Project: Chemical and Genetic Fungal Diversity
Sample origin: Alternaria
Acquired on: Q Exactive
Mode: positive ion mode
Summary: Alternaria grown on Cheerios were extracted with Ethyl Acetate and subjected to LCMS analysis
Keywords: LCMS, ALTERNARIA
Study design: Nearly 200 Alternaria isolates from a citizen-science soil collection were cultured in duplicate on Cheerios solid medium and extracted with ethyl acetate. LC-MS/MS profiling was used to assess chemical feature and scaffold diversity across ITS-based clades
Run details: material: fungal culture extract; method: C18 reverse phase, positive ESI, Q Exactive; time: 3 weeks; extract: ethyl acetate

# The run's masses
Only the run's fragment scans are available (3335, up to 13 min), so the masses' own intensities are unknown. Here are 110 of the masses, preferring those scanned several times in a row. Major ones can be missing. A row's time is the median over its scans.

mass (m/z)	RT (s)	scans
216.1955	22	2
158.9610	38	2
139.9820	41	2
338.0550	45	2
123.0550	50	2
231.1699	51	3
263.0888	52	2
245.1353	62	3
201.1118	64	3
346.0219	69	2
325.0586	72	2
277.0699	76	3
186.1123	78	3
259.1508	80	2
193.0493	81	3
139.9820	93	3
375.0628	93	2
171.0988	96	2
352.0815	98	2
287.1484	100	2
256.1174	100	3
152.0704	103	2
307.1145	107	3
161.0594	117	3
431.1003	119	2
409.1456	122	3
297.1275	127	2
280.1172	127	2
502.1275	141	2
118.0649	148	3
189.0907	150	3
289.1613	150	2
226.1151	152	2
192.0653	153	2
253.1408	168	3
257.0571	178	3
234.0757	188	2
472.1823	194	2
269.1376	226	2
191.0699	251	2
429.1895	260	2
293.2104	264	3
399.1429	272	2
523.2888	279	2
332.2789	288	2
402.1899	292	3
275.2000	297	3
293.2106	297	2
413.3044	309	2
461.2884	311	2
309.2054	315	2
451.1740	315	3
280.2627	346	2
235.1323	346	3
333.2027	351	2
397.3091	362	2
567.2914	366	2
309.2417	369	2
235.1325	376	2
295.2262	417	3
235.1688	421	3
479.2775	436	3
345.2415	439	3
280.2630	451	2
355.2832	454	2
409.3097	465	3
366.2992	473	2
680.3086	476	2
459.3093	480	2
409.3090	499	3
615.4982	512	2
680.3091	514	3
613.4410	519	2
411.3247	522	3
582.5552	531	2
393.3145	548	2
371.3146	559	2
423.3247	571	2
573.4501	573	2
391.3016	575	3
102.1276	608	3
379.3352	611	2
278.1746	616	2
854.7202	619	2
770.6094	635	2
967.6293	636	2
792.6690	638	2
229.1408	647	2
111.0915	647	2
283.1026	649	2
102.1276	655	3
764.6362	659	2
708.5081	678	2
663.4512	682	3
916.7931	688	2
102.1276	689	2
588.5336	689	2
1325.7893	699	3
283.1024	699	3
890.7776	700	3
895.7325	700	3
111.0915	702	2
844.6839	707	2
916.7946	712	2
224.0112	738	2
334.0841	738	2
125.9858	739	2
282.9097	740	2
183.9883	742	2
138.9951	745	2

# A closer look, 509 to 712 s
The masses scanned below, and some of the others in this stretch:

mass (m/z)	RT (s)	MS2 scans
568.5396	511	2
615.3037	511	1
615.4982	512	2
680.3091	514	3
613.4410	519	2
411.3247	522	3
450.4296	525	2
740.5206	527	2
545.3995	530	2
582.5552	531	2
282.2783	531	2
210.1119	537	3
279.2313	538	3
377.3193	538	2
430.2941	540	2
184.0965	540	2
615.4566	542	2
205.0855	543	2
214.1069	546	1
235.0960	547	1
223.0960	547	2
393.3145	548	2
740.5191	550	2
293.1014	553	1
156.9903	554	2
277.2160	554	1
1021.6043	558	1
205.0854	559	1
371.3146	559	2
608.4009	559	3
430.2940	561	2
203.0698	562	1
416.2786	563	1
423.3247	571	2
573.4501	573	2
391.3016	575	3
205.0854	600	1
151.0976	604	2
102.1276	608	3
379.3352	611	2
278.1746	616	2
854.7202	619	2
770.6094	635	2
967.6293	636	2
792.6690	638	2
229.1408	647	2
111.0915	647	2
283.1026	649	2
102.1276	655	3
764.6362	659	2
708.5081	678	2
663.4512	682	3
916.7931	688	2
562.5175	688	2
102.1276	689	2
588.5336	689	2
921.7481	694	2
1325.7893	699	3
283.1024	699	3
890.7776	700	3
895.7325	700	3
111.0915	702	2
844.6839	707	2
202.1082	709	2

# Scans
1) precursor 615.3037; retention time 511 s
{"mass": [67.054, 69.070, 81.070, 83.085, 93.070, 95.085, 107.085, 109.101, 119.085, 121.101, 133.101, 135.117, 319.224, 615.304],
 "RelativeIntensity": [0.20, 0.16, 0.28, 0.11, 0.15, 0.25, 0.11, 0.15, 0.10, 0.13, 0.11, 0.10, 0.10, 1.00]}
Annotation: Small ions: 135.117 C10H15+, 133.101 C10H13+, 121.101 C9H13+, 119.085 C9H11+, 109.101 C8H13+, 107.085 C8H11+, 95.085 C7H11+, 93.070 C7H9+, 83.085 C6H11+, 81.070 C6H9+, 69.070 C5H9+, 67.054 C5H7+. Tentative formulas, best first: C27H51O13S+ 0.10.

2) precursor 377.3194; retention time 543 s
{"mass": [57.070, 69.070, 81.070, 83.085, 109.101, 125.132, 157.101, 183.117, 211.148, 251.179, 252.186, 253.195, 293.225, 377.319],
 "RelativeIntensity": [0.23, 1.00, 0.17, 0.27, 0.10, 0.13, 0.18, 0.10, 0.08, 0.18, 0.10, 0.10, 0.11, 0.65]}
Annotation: Ion formula C28H41+; adduct and structure open. Likely class: Steroids and steroid derivatives.
Annotated peaks:
  377.319 C28H41+ (precursor)
  293.225 C22H29+ (C6H12 lost)
  253.195 C19H25+ (C9H16 lost)
  252.186 C19H24+•
  251.179 C19H23+ (C9H18 lost)
  211.148 C16H19+ (C12H22 lost)
  183.117 C14H15+ (C14H26 lost)
  157.101 C12H13+
  125.132 C9H17+
  109.101 C8H13+
  83.085 C6H11+
  81.070 C6H9+
  69.070 C5H9+
  57.070 C4H9+

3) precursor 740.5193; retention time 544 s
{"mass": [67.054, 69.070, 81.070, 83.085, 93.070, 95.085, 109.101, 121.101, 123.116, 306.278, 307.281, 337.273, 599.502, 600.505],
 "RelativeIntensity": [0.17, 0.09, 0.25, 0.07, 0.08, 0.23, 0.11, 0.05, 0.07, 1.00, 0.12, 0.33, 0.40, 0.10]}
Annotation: PE 36:4, C41H74NO8P, [M+H]+; phosphatidylethanolamine by its class-specific fragments.
Annotated peaks:
  599.502 C39H67O4+ (C2H8NO4P lost)
  337.273 C21H37O3+
  306.278 C20H36NO+
  123.116 C9H15+
  121.101 C9H13+
  109.101 C8H13+
  95.085 C7H11+
  93.070 C7H9+
  83.085 C6H11+
  81.070 C6H9+
  69.070 C5H9+
  67.054 C5H7+

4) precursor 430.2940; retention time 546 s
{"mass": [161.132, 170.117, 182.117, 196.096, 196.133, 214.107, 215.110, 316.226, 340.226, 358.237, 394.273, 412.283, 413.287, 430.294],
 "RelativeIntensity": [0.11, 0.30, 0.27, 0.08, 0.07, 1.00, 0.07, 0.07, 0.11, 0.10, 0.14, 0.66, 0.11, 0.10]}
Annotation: Level 2: C26H39NO4 | [M+H]+ | C1C(C)CC2C=CC(C3(C)OC3C)C(C(=O)c3c(O)c(C(C)CC)n(C)c3O)C2C1C Regioisomers cannot be ruled out by MS2.
Annotated peaks:
  430.294 C26H40NO4+ (precursor)
  412.283 C26H38NO3+ (H2O lost)
  394.273 C26H36NO2+ (2 H2O lost)
  358.237 C22H32NO3+ (piece *C1C=CC2CC(C)CC(C)C2C1C(=O)c1c(O)c(C(C)CC)n(C)c1O)
  340.226 C22H30NO2+ (C4H10O2 lost)
  316.226 C20H30NO2+ (C6H10O2 lost)
  214.107 C10H16NO4+
  196.133 C11H18NO2+
  196.096 C10H14NO3+ (piece *C(=O)c1c(O)c(C(C)CC)n(C)c1O)
  182.117 C10H16NO2+
  170.117 C9H16NO2+ (piece *c1c(O)c(C(C)CC)n(C)c1O)
  161.132 C12H17+

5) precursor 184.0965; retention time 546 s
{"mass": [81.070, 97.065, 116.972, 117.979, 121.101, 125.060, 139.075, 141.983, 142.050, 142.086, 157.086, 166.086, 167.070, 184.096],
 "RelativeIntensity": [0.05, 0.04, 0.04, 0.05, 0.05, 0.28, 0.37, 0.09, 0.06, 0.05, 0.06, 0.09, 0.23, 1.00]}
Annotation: Ion formula C9H14NO3+; adduct and structure open.
Annotated peaks:
  184.096 C9H14NO3+ (precursor)
  167.070 C9H11O3+ (NH3 lost)
  166.086 C9H12NO2+ (H2O lost)
  157.086 C8H13O3+ (HCN lost)
  142.086 C7H12NO2+ (C2H2O lost)
  142.050 C6H8NO3+ (C3H6 lost)
  139.075 C8H11O2+ (CH3NO lost)
  125.060 C7H9O2+ (C2H5NO lost)
  97.065 C6H9O+ (C3H5NO2 lost)
  81.070 C6H9+ (C3H5NO3 lost)
Chance of each structure for C9H13NO3 [M+H]+:
  10% 3-Aipta, CC(=O)C1=C(O)C(C(C)C)NC1=O
  90% something else

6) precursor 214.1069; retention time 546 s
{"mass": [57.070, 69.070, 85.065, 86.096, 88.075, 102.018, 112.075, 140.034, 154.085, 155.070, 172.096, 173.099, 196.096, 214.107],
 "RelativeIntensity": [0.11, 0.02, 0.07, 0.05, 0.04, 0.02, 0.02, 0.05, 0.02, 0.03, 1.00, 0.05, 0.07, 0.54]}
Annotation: Ion formula C10H16NO4+; adduct and structure open.
Annotated peaks:
  214.107 C10H16NO4+ (precursor)
  196.096 C10H14NO3+ (H2O lost)
  172.096 C8H14NO3+ (C2H2O lost)
  140.034 C6H6NO3+ (C4H10O lost)
  88.075 C4H10NO+ (C6H6O3 lost)
  86.096 C5H12N+ (C5H4O4 lost)
  85.065 C5H9O+ (C5H7NO3 lost)
  57.070 C4H9+ (C6H7NO4 lost)

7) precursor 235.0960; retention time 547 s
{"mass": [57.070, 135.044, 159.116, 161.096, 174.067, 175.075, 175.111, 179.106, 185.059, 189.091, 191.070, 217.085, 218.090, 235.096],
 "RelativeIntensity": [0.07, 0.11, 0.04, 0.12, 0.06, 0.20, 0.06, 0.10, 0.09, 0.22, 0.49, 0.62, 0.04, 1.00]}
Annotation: Likely formula C13H14O4 ([M+H]+, ion C13H15O4+).
Annotated peaks:
  235.096 C13H15O4+ (precursor)
  217.085 C13H13O3+ (H2O lost)
  191.070 C11H11O3+ (C2H4O lost)
  189.091 C12H13O2+ (CH2O2 lost)
  185.059 C12H9O2+
  179.106 C11H15O2+ (C2O2 lost)
  175.075 C11H11O2+ (C2H4O2 lost)
  174.067 C11H10O2+•
  161.096 C11H13O+ (C2H2O3 lost)
  135.044 C8H7O2+ (C5H8O2 lost)
  57.070 C4H9+ (C9H6O4 lost)

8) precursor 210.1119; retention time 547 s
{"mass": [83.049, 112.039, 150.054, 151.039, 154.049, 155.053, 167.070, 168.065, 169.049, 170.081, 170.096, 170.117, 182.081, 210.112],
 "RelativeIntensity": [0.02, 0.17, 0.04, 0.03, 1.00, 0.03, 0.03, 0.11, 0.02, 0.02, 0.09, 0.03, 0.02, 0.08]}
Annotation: Likely formula C11H15NO3 ([M+H]+, ion C11H16NO3+).
Annotated peaks:
  210.112 C11H16NO3+ (precursor)
  168.065 C8H10NO3+ (C3H6 lost)
  154.049 C7H8NO3+ (C4H8 lost)
  150.054 C8H8NO2+ (C3H8O lost)
  112.039 C5H6NO2+ (C6H10O lost)

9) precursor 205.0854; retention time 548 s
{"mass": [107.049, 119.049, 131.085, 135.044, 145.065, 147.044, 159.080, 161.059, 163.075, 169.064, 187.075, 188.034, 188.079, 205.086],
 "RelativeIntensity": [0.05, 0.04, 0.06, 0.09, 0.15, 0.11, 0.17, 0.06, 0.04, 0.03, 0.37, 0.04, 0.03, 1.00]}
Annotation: Level 3: related to the [M+H-H2O]+ ion of 8-hydroxy-3-(4-oxopentyl)-3,4-dihydroisochromen-1-one, CC(=O)CCCC1Cc2cccc(O)c2C(=O)O1, with -C2H2 (-26.0157 Da). Ion formula C12H13O3+. The link is tentative.
Annotated peaks:
  205.086 C12H13O3+ (precursor)
  187.075 C12H11O2+ (H2O lost)
  169.064 C12H9O+ (2 H2O lost)
  163.075 C10H11O2+ (C2H2O lost)
  161.059 C10H9O2+ (C2H4O lost)
  159.080 C11H11O+ (CH2O2 lost)
  147.044 C9H7O2+ (C3H6O lost)
  145.065 C10H9O+ (C2H4O2 lost)
  135.044 C8H7O2+ (C4H6O lost)
  131.085 C10H11+ (C2H2O3 lost)
  119.049 C8H7O+ (C4H6O2 lost)
  107.049 C7H7O+ (C5H6O2 lost)

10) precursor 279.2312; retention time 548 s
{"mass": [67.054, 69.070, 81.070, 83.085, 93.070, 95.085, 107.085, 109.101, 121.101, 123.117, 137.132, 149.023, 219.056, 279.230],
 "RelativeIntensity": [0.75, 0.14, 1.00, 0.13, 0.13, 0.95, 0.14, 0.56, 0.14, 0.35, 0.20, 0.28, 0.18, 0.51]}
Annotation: Ion formula C18H31O2+; adduct and structure open.
Annotated peaks:
  279.230 C18H31O2+ (precursor)
  137.132 C10H17+ (C8H14O2 lost)
  123.117 C9H15+ (C9H16O2 lost)
  121.101 C9H13+ (C9H18O2 lost)
  109.101 C8H13+ (C10H18O2 lost)
  107.085 C8H11+ (C10H20O2 lost)
  95.085 C7H11+ (C11H20O2 lost)
  93.070 C7H9+ (C11H22O2 lost)
  83.085 C6H11+ (C12H20O2 lost)
  81.070 C6H9+ (C12H22O2 lost)
  69.070 C5H9+
  67.054 C5H7+

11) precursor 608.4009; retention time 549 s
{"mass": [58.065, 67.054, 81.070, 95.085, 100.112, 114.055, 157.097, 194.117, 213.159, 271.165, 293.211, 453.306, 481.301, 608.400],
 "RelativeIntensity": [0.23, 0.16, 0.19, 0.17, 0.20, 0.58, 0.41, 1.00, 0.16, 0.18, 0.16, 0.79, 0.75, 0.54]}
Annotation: Likely formula C31H53N5O7 ([M+H]+, ion C31H54N5O7+). Likely class: Peptidomimetics.
Annotated peaks:
  608.400 C31H54N5O7+ (precursor)
  481.301 C24H41N4O6+ (C7H13NO lost)
  453.306 C23H41N4O5+ (C8H13NO2 lost)
  293.211 C18H29O3+
  271.165 C13H23N2O4+
  213.159 C11H21N2O2+
  194.117 C11H16NO2+
  157.097 C7H13N2O2+
  114.055 C5H8NO2+
  100.112 C6H14N+
  95.085 C7H11+
  81.070 C6H9+
  67.054 C5H7+
  58.065 C3H8N+
Chance of each structure for C31H53N5O7 [M+H]+:
  7% CCC(C)C1NC(=O)C2CCCN2C(=O)C(C(C)CC)OC(=O)CCNC(=O)C(C)N(C)C(=O)C(C(C)CC)N(C)C1=O
  6% CCC(C)C1N=C(O)C2CCCN2C(=O)C(CC(C)C)OC(=O)CCN=C(O)C(C)N(C)C(=O)C(C(C)CC)N(C)C1=O
  87% something else

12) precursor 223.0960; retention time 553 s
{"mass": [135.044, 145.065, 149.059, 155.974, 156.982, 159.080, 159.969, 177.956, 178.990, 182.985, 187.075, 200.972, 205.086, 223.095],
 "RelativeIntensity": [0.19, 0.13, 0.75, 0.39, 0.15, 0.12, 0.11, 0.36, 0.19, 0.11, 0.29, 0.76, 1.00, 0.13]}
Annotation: Likely formula C12H14O4 ([M+H]+, ion C12H15O4+).
Annotated peaks:
  223.095 C12H15O4+ (precursor)
  205.086 C12H13O3+ (H2O lost)
  187.075 C12H11O2+ (2 H2O lost)
  159.080 C11H11O+ (CH2O2 + H2O lost)
  149.059 C9H9O2+ (C3H6O2 lost)
  145.065 C10H9O+ (C2H6O3 lost)
  135.044 C8H7O2+ (C4H8O2 lost)

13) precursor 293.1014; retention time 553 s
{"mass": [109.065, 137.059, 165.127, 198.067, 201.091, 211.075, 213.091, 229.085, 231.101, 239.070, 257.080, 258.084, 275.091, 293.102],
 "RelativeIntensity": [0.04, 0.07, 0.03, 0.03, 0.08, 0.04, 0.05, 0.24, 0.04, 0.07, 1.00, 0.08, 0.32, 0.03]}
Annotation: Level 2: Altenuene | C15H16O6 | [M+H]+ | COc1cc(O)c2c(c1)C1=CC(O)C(O)CC1(C)OC2=O Regioisomers cannot be ruled out by MS2. (Benzopyrans).
Annotated peaks:
  293.102 C15H17O6+ (precursor)
  275.091 C15H15O5+ (H2O lost)
  257.080 C15H13O4+ (2 H2O lost)
  239.070 C15H11O3+ (3 H2O lost)
  231.101 C14H15O3+ (CH2O3 lost)
  229.085 C14H13O3+ (CH2O2 + H2O lost)
  213.091 C14H13O2+ (CH4O4 lost)
  211.075 C14H11O2+
  201.091 C13H13O2+ (C2H4O4 lost)

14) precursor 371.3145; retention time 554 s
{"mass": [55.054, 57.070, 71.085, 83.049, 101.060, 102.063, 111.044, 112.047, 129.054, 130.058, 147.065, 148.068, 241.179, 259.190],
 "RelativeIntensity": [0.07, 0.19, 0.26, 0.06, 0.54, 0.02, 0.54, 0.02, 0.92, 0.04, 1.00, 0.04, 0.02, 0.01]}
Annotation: Putatively Di(2-ethylhexyl) adipate (C22H42O4, [M+H]+): CCCCC(CC)COC(=O)CCCCC(=O)OCC(CC)CCCC No standard was run, so an isomer is possible. Compound class: Lipids and lipid-like molecules / Fatty Acyls.
Annotated peaks:
  259.190 C14H27O4+ (piece *OC(=O)CCCCC(=O)OCC(CC)CCCC)
  241.179 C14H25O3+ (piece *C(=O)CCCCC(=O)OCC(CC)CCCC)
  147.065 C6H11O4+
  129.054 C6H9O3+
  111.044 C6H7O2+
  101.060 C5H9O2+
  83.049 C5H7O+
  71.085 C5H11+
  57.070 C4H9+ (piece *CCCC)
  55.054 C4H7+

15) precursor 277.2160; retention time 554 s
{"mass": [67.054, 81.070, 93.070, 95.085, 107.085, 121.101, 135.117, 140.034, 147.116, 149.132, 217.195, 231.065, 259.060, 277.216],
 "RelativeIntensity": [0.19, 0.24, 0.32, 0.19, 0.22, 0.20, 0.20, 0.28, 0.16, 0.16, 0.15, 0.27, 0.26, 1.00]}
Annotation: Ion formula C18H29O2+; adduct and structure open. Likely class: Fatty Acyls.
Annotated peaks:
  277.216 C18H29O2+ (precursor)
  217.195 C16H25+ (C2H4O2 lost)
  149.132 C11H17+ (C7H12O2 lost)
  147.116 C11H15+ (C7H14O2 lost)
  135.117 C10H15+ (C8H14O2 lost)
  121.101 C9H13+ (C9H16O2 lost)
  107.085 C8H11+ (C10H18O2 lost)
  95.085 C7H11+ (C11H18O2 lost)
  93.070 C7H9+ (C11H20O2 lost)
  81.070 C6H9+ (C12H20O2 lost)
  67.054 C5H7+

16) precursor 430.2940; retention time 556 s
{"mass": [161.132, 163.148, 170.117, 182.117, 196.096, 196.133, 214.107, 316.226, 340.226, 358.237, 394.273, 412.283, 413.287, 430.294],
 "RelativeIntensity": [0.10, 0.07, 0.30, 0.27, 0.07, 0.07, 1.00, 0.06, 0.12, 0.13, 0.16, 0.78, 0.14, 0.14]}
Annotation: C26H39NO4, [M+H]+, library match (level 2). SMILES CCC(C)c1c(O)c(C(=O)C2C3C(C)CC(C)CC3C=CC2C2(C)OC2C)c(O)n1C.
Annotated peaks:
  430.294 C26H40NO4+ (precursor)
  412.283 C26H38NO3+ (H2O lost)
  394.273 C26H36NO2+ (2 H2O lost)
  358.237 C22H32NO3+ (piece *C1C=CC2CC(C)CC(C)C2C1C(=O)c1c(O)c(C(C)CC)n(C)c1O)
  340.226 C22H30NO2+ (C4H10O2 lost)
  316.226 C20H30NO2+ (C6H10O2 lost)
  214.107 C10H16NO4+
  196.133 C11H18NO2+
  196.096 C10H14NO3+ (piece *C(=O)c1c(O)c(C(C)CC)n(C)c1O)
  182.117 C10H16NO2+
  170.117 C9H16NO2+ (piece *c1c(O)c(C(C)CC)n(C)c1O)
  163.148 C12H19+
  161.132 C12H17+

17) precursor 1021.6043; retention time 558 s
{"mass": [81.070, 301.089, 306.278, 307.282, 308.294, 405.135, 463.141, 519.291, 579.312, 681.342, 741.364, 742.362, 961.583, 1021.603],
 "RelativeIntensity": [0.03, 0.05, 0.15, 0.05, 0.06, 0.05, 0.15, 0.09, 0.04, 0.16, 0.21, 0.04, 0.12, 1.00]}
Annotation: Mass differences fit C2H4O2 to 961.583. Small ions: 81.070 C6H9+.

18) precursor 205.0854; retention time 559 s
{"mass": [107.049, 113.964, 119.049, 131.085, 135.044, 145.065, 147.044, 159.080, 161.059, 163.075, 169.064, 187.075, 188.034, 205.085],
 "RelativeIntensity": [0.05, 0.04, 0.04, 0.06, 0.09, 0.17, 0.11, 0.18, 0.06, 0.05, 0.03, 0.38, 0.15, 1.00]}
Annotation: Likely formula C12H12O3 ([M+H]+, ion C12H13O3+).
Annotated peaks:
  205.085 C12H13O3+ (precursor)
  187.075 C12H11O2+ (H2O lost)
  169.064 C12H9O+ (2 H2O lost)
  163.075 C10H11O2+ (C2H2O lost)
  161.059 C10H9O2+ (C2H4O lost)
  159.080 C11H11O+ (CH2O2 lost)
  147.044 C9H7O2+ (C3H6O lost)
  145.065 C10H9O+ (C2H4O2 lost)
  135.044 C8H7O2+ (C4H6O lost)
  131.085 C10H11+ (C2H2O3 lost)
  119.049 C8H7O+ (C4H6O2 lost)
  107.049 C7H7O+ (C5H6O2 lost)

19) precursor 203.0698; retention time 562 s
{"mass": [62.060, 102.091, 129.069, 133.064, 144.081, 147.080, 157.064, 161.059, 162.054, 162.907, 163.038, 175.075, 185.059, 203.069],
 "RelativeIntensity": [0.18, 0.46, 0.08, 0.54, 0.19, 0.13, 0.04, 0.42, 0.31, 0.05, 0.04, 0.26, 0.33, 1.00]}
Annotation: Ion formula C12H11O3+; adduct and structure open.
Annotated peaks:
  203.069 C12H11O3+ (precursor)
  185.059 C12H9O2+ (H2O lost)
  175.075 C11H11O2+ (CO lost)
  163.038 C9H7O3+ (C3H4 lost)
  161.059 C10H9O2+ (C2H2O lost)
  157.064 C11H9O+ (CH2O2 lost)
  147.080 C10H11O+ (C2O2 lost)
  133.064 C9H9O+ (C3H2O2 lost)
  129.069 C10H9+ (C2H2O3 lost)

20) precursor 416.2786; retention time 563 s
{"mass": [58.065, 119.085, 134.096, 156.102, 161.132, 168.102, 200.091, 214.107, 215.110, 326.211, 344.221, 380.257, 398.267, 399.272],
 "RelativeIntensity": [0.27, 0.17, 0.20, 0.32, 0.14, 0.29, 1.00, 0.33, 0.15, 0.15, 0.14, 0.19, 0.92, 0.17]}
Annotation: Level 3: related to the [M+H]+ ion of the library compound, CCC(C)c1c(O)c(C(=O)C2C3C(C)CC(C)CC3C=CC2C2(C)OC2C)c(O)n1C, with -CH2 (-14.0157 Da). So [M+H]+ of C25H37NO4. Treat the relationship as a lead only.
Annotated peaks:
  398.267 C25H36NO3+ (H2O lost)
  380.257 C25H34NO2+ (2 H2O lost)
  344.221 C21H30NO3+ (C4H8O lost)
  326.211 C21H28NO2+ (C4H10O2 lost)
  214.107 C10H16NO4+
  200.091 C9H14NO4+
  168.102 C9H14NO2+
  161.132 C12H17+
  156.102 C8H14NO2+
  119.085 C9H11+

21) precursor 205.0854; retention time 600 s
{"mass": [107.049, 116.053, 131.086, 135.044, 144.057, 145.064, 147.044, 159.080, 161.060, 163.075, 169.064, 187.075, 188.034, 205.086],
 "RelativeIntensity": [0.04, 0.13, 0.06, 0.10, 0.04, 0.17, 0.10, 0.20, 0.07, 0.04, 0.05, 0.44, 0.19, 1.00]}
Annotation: Likely formula C12H12O3 ([M+H]+, ion C12H13O3+).
Annotated peaks:
  205.086 C12H13O3+ (precursor)
  187.075 C12H11O2+ (H2O lost)
  169.064 C12H9O+ (2 H2O lost)
  163.075 C10H11O2+ (C2H2O lost)
  161.060 C10H9O2+ (C2H4O lost)
  159.080 C11H11O+ (CH2O2 lost)
  147.044 C9H7O2+ (C3H6O lost)
  145.064 C10H9O+ (C2H4O2 lost)
  135.044 C8H7O2+ (C4H6O lost)
  131.086 C10H11+ (C2H2O3 lost)
  107.049 C7H7O+ (C5H6O2 lost)

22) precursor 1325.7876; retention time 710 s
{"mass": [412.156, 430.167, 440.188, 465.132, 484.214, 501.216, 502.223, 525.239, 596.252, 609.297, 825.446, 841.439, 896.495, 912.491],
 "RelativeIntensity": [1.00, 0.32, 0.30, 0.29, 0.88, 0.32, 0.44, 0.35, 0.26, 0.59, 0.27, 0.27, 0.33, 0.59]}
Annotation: Unassigned.

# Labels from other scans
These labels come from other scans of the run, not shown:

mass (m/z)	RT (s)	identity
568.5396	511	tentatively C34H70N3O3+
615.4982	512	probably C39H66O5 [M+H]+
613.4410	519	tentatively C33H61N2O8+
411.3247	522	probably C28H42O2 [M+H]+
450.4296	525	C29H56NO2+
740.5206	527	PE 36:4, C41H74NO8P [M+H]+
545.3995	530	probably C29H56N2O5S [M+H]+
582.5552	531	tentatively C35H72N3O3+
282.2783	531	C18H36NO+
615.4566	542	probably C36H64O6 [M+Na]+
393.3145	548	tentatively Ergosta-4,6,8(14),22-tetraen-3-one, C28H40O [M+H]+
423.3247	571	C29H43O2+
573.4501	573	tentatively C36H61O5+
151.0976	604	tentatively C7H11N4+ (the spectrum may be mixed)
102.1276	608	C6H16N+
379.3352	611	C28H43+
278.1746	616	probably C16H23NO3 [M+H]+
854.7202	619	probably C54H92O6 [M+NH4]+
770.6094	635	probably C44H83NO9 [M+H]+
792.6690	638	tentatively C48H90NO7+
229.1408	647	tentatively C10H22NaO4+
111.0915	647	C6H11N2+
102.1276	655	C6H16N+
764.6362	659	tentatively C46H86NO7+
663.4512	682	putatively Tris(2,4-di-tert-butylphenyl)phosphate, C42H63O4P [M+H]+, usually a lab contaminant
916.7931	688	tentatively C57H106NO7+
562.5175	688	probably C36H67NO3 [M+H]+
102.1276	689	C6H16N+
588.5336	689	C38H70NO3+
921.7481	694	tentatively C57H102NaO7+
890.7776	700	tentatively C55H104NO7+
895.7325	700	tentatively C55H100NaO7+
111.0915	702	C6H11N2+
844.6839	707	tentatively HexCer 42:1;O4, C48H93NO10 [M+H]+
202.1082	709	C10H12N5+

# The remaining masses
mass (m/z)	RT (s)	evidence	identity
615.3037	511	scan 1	unknown
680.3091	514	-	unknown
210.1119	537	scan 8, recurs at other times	probably C11H15NO3 [M+H]+ (perhaps background, or a peak's tail)
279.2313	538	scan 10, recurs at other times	C18H31O2+ (perhaps background, or a peak's tail)
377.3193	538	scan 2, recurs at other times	C28H41+ (perhaps background, or a peak's tail)
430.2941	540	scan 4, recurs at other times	putatively CCC(C)c1c(O)c(C(=O)C2C3C(C)CC(C)CC3C=CC2C2(C)OC2C)c(O)n1C, C26H39NO4 [M+H]+ (perhaps background, or a peak's tail)
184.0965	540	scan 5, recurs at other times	C9H14NO3+ (perhaps background, or a peak's tail)
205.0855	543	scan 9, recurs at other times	C12H13O3+ (perhaps background, or a peak's tail)
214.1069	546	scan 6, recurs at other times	C10H16NO4+ (perhaps background, or a peak's tail)
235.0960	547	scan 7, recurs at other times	probably C13H14O4 [M+H]+ (perhaps background, or a peak's tail)
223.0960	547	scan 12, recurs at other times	probably C12H14O4 [M+H]+ (perhaps background, or a peak's tail)
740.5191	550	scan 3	PE 36:4, C41H74NO8P [M+H]+
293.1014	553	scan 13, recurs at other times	putatively Altenuene, C15H16O6 [M+H]+ (perhaps background, or a peak's tail)
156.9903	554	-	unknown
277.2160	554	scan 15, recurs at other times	C18H29O2+ (perhaps background, or a peak's tail)
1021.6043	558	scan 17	unknown
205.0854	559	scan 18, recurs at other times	probably C12H12O3 [M+H]+ (perhaps background, or a peak's tail)
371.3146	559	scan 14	putatively Di(2-ethylhexyl) adipate, C22H42O4 [M+H]+, usually a lab contaminant
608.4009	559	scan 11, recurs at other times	probably C31H53N5O7 [M+H]+ (perhaps background, or a peak's tail)
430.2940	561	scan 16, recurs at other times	putatively CCC(C)c1c(O)c(C(=O)C2C3C(C)CC(C)CC3C=CC2C2(C)OC2C)c(O)n1C, C26H39NO4 [M+H]+ (perhaps background, or a peak's tail)
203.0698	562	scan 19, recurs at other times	C12H11O3+ (perhaps background, or a peak's tail)
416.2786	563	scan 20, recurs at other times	probably C25H37NO4 [M+H]+ (perhaps background, or a peak's tail)
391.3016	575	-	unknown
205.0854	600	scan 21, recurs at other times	probably C12H12O3 [M+H]+ (perhaps background, or a peak's tail)
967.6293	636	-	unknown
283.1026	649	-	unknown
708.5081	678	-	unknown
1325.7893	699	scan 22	unknown
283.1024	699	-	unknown